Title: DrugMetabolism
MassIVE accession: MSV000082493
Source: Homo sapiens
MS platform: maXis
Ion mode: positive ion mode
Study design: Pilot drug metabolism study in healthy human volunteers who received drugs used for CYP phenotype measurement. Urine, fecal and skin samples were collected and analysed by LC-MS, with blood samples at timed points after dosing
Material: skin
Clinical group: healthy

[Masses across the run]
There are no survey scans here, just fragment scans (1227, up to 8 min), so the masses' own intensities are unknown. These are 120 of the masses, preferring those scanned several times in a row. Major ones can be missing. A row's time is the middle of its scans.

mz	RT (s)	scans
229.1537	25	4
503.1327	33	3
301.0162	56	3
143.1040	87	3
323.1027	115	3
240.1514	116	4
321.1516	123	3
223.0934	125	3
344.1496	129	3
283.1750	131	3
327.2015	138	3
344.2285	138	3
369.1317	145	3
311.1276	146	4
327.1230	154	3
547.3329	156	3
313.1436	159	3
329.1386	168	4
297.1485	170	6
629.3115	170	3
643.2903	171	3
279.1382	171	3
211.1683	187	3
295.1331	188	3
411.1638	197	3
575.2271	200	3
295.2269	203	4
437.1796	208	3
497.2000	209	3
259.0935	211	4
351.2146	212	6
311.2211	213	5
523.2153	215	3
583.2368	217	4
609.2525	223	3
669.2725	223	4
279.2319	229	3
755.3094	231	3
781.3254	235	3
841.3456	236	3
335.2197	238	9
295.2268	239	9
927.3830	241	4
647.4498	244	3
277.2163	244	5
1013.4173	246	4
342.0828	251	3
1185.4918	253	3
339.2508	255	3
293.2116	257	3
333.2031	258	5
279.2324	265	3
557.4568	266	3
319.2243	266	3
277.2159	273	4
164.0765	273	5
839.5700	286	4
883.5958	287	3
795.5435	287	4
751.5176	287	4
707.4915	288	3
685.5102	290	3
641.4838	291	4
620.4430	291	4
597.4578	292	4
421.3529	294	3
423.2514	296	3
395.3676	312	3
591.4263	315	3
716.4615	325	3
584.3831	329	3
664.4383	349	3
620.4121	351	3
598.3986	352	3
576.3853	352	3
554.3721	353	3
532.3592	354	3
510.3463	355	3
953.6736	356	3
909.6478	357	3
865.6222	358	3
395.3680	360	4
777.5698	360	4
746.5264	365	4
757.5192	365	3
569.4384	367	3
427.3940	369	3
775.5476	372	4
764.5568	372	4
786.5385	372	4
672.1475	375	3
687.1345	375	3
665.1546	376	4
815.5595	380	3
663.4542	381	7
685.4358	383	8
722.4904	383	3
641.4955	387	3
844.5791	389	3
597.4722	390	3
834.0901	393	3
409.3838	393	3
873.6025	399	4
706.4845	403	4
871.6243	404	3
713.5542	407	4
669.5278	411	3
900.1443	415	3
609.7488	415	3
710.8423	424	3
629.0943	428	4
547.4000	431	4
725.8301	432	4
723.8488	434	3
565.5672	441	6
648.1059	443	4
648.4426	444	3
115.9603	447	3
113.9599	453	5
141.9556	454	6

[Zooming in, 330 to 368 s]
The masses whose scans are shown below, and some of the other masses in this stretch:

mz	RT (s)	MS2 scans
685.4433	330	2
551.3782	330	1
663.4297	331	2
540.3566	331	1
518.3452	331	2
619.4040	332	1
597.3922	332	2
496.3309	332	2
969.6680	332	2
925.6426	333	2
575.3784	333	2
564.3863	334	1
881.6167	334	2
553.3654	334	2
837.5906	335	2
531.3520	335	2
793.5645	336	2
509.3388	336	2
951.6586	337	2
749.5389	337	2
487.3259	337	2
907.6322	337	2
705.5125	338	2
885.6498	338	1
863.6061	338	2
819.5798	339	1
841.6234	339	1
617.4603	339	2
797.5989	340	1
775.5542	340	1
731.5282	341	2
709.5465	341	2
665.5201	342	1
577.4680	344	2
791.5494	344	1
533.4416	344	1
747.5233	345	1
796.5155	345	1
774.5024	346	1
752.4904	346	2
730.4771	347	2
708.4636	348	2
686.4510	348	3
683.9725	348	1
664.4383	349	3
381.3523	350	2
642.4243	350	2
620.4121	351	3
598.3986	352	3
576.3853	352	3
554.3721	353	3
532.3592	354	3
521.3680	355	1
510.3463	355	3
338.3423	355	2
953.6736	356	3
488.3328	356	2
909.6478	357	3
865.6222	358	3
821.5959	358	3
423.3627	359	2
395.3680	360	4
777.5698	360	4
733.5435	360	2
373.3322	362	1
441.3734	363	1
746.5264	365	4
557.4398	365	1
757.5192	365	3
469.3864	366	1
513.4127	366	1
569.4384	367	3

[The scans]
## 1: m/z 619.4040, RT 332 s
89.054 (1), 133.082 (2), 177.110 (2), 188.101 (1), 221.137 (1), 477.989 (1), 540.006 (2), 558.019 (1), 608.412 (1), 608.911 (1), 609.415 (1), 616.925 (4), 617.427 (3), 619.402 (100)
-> Tentative composition C39H55O6+. The call may need more than this one scan.

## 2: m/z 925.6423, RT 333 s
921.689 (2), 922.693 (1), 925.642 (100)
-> Tentative composition C46H94NaO16+. Another ion of the same compound would help confirm this.

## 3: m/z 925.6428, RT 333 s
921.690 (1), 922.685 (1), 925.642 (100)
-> Tentative composition C46H94NaO16+. Another ion of the same compound would help confirm this.

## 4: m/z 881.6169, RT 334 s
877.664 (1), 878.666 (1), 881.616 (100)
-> Tentative composition C44H90NaO15+. Another ion of the same compound would help confirm this.

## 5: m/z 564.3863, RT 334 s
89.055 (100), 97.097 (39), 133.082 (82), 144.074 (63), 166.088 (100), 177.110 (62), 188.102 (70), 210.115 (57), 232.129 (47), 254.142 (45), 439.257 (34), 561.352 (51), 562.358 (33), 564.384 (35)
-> Tentative composition C30H55NNaO7+. Another ion of the same compound would help confirm this. Some main peaks are unassigned, so the spectrum may be mixed.

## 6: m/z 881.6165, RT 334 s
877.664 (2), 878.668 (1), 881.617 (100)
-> Composition C44H90NaO15+; not identified further. Another ion of the same compound would help confirm this.

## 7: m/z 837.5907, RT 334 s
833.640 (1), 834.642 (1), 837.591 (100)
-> Tentative composition C42H86NaO14+. Another ion of the same compound would help confirm this.

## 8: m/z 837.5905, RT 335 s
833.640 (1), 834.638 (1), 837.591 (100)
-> Tentative composition C42H86NaO14+. Another ion of the same compound would help confirm this.

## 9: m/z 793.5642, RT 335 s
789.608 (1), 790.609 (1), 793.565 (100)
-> Tentative composition C40H82NaO13+. Another ion of the same compound would help confirm this.

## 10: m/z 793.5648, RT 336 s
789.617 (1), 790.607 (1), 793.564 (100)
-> Tentative composition C44H83NaO8P+. Another ion of the same compound would help confirm this.

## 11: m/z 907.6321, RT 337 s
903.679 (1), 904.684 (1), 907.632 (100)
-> Tentative composition C46H92NaO15+. Another ion of the same compound would help confirm this.

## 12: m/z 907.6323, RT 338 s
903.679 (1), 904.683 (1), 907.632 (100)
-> Tentative composition C46H92NaO15+. Another ion of the same compound would help confirm this.

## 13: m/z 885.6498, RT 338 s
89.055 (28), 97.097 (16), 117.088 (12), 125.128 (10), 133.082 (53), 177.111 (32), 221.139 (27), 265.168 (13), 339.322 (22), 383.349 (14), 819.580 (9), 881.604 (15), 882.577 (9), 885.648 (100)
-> Fragment formulas: 819.580 C44H83O13+, 383.349 C24H47O3+, 339.322 C22H43O2+, 221.139 C10H21O5+, 177.111 C8H17O4+. Tentative composition C46H93O15+.

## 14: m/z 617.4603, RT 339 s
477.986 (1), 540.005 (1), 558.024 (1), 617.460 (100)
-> Tentative composition C32H66NaO9+. Another ion of the same compound would help confirm this.

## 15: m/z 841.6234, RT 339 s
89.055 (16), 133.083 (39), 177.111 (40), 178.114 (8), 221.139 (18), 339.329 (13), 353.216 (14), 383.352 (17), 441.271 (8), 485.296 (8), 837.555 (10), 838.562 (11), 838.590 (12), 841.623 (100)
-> Fragments: 383.352 C24H47O3+, 353.216 C16H33O8+, 221.139 C10H21O5+, 177.111 C8H17O4+. Tentative composition C44H89O14+.

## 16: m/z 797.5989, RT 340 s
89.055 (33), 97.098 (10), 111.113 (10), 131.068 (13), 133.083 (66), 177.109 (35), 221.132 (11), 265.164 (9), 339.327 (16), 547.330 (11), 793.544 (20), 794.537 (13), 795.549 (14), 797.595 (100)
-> Tentative composition C42H85O13+. Some main peaks are unassigned, so the spectrum may be mixed.

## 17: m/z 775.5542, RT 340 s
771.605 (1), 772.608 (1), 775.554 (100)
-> Tentative composition C45H77NO7P+. The selected precursor is its M+1 isotope peak.

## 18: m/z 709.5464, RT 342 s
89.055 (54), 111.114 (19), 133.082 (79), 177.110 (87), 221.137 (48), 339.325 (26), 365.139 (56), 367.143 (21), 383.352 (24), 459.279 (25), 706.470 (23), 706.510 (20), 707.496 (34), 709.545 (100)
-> [M+H]+ of C38H76O11; a weak lead is CCCCCCCCC=CCCCCCCCCOCCOCCOCCOCCOCCOCCOCCOCCOCCOCCO or something close to it.

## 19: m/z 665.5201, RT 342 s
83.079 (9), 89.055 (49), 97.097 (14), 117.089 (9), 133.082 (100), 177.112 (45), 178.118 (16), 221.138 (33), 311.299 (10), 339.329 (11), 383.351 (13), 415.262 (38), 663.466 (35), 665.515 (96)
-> Assigned product ions: 383.351 C24H47O3+, 117.089 C6H13O2+. Tentative composition C36H73O10+. Some main peaks are unassigned, so the spectrum may be mixed.

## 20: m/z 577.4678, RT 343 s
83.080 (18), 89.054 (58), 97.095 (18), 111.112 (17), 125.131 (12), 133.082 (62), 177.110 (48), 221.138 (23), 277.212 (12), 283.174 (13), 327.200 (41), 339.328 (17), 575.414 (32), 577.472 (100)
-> Small ions: 125.131 C9H17+.

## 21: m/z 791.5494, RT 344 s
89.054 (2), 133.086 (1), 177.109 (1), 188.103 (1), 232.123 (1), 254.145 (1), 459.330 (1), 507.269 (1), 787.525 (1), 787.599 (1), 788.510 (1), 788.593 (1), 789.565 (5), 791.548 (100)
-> Tentative composition C44H81NaO8P+. Another ion of the same compound would help confirm this.

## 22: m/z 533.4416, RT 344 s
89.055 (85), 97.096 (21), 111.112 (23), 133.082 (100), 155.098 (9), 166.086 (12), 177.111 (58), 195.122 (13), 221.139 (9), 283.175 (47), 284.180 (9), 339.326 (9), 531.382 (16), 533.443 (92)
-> Fragment formulas: 339.326 C22H43O2+, 283.175 C12H27O7+, 195.122 C8H19O5+. Likely formula C30H60O7 ([M+H]+, ion C30H61O7+). Some main peaks are unassigned, so the spectrum may be mixed.

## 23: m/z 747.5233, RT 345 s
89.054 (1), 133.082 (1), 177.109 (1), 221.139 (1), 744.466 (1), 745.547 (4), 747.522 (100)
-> Tentative composition C38H76NaO12+. Another ion of the same compound would help confirm this.

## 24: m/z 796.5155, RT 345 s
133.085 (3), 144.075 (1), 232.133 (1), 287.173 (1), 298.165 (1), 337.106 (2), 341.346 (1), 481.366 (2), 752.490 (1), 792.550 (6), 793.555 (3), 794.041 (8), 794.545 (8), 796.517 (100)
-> Tentative composition C45H76NNaO7P+. Another ion of the same compound would help confirm this.

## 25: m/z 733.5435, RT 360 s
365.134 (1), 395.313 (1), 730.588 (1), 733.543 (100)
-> Tentative composition C38H78NaO11+. Another ion of the same compound would help confirm this.

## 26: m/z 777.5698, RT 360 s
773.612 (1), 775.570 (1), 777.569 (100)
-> Composition C40H82NaO12+; not identified further. Another ion of the same compound would help confirm this.

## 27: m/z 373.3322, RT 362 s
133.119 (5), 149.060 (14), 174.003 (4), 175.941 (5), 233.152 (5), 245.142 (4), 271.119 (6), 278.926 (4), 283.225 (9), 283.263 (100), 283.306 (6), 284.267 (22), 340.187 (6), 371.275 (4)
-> Tentative composition C22H45O4+.
Candidates for C22H44O4 [M+H]+, with the chance of each: 2-(2-ethoxyethoxy)ethyl hexadecanoate, CCCCCCCCCCCCCCCC(=O)OCCOCCOCC (0.11); not listed (0.89)

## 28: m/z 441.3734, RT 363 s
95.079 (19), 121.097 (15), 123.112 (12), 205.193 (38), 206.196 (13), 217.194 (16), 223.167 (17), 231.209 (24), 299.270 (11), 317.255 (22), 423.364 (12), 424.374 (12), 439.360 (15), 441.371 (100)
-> Precursor loses H2O to 423.364. Assigned ions: 231.209 C17H27+, 205.193 C15H25+. Tentative composition C30H49O2+.

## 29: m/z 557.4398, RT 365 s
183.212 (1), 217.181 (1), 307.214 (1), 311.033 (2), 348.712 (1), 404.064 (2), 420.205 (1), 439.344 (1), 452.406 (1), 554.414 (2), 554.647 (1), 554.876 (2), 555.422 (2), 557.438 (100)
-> Tentative composition C30H62NaO7+. Another ion of the same compound would help confirm this.

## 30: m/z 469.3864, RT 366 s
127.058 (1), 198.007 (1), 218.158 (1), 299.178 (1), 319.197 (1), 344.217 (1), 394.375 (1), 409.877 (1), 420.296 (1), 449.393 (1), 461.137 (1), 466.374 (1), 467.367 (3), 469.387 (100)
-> Tentative composition C26H54NaO5+. Another ion of the same compound would help confirm this.

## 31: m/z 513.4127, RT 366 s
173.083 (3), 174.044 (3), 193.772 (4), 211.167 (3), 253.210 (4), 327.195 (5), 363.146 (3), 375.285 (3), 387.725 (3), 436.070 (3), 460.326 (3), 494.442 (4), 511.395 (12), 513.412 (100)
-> Tentative composition C28H58NaO6+. Another ion of the same compound would help confirm this.

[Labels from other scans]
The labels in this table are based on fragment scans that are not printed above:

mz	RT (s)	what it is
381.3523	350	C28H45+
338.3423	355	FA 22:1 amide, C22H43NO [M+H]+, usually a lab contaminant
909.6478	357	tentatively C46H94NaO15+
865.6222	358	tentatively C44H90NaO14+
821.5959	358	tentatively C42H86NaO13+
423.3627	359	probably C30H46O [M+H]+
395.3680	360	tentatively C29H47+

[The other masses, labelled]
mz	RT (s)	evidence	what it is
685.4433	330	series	likely an ethoxylated polymer, in a series with steps of C2H4O
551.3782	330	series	likely an ethoxylated polymer, in a series with steps of C2H4O
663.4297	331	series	likely an ethoxylated polymer, in a series with steps of C2H4O
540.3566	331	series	likely an ethoxylated polymer, in a series with steps of C2H4O
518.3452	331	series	likely an ethoxylated polymer, in a series with steps of C2H4O
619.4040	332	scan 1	tentatively C39H55O6+, in a PEG-type series, so probably a contaminant
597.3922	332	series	likely an ethoxylated polymer, in a series with steps of C2H4O
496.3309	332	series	likely an ethoxylated polymer, in a series with steps of C2H4O
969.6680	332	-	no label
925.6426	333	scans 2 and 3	tentatively C46H94NaO16+
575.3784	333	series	likely an ethoxylated polymer, in a series with steps of C2H4O
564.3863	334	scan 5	tentatively C30H55NNaO7+ (the spectrum may be mixed)
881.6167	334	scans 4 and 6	tentatively C44H90NaO15+
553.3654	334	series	likely an ethoxylated polymer, in a series with steps of C2H4O
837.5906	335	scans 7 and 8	tentatively C42H86NaO14+
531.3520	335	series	likely an ethoxylated polymer, in a series with steps of C2H4O
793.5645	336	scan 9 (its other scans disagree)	tentatively C40H82NaO13+
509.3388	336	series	likely an ethoxylated polymer, in a series with steps of C2H4O
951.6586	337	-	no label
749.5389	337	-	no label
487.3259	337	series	likely an ethoxylated polymer, in a series with steps of C2H4O
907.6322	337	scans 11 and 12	tentatively C46H92NaO15+
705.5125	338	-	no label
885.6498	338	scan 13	tentatively C46H93O15+
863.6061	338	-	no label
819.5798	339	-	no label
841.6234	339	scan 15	tentatively C44H89O14+
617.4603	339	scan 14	tentatively C32H66NaO9+
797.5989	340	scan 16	tentatively C42H85O13+ (the spectrum may be mixed)
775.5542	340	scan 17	perhaps an isotope peak of C45H77NO7P+
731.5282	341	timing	probably [M+Na]+ of the molecule that gives 709.5465 (C38H76O11), usually a lab contaminant
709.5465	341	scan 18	tentatively CCCCCCCCC=CCCCCCCCCOCCOCCOCCOCCOCCOCCOCCOCCOCCOCCO or an isomer, C38H76O11 [M+H]+, usually a lab contaminant
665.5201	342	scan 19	tentatively C36H73O10+ (the spectrum may be mixed)
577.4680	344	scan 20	no label
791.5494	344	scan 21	tentatively C44H81NaO8P+
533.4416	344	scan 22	probably C30H60O7 [M+H]+ (the spectrum may be mixed)
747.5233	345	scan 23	tentatively C38H76NaO12+
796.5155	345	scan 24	tentatively C45H76NNaO7P+, in a PEG-type series, so probably a contaminant
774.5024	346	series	likely an ethoxylated polymer, in a series with steps of C2H4O
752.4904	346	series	likely an ethoxylated polymer, in a series with steps of C2H4O
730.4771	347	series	likely an ethoxylated polymer, in a series with steps of C2H4O
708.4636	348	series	likely an ethoxylated polymer, in a series with steps of C2H4O
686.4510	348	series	likely an ethoxylated polymer, in a series with steps of C2H4O
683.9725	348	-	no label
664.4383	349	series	likely an ethoxylated polymer, in a series with steps of C2H4O
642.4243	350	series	likely an ethoxylated polymer, in a series with steps of C2H4O
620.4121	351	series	likely an ethoxylated polymer, in a series with steps of C2H4O
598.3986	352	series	likely an ethoxylated polymer, in a series with steps of C2H4O
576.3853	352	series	likely an ethoxylated polymer, in a series with steps of C2H4O
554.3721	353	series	likely an ethoxylated polymer, in a series with steps of C2H4O
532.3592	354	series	likely an ethoxylated polymer, in a series with steps of C2H4O
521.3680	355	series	likely an ethoxylated polymer, in a series with steps of C2H4O
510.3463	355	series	likely an ethoxylated polymer, in a series with steps of C2H4O
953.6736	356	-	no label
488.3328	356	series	likely an ethoxylated polymer, in a series with steps of C2H4O
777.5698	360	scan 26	probably C40H82NaO12+
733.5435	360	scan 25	tentatively C38H78NaO11+
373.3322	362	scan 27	tentatively C22H45O4+
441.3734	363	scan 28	tentatively C30H49O2+
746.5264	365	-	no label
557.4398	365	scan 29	tentatively C30H62NaO7+
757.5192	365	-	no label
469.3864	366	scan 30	tentatively C26H54NaO5+
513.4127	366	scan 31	tentatively C28H58NaO6+
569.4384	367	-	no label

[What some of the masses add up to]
- At 341 s, 2 masses probably come from one molecule, tentatively CCCCCCCCC=CCCCCCCCCOCCOCCOCCOCCOCCOCCOCCOCCOCCOCCO or an isomer (C38H76O11), usually a lab contaminant: 709.5465 [M+H]+ and 731.5282 [M+Na]+.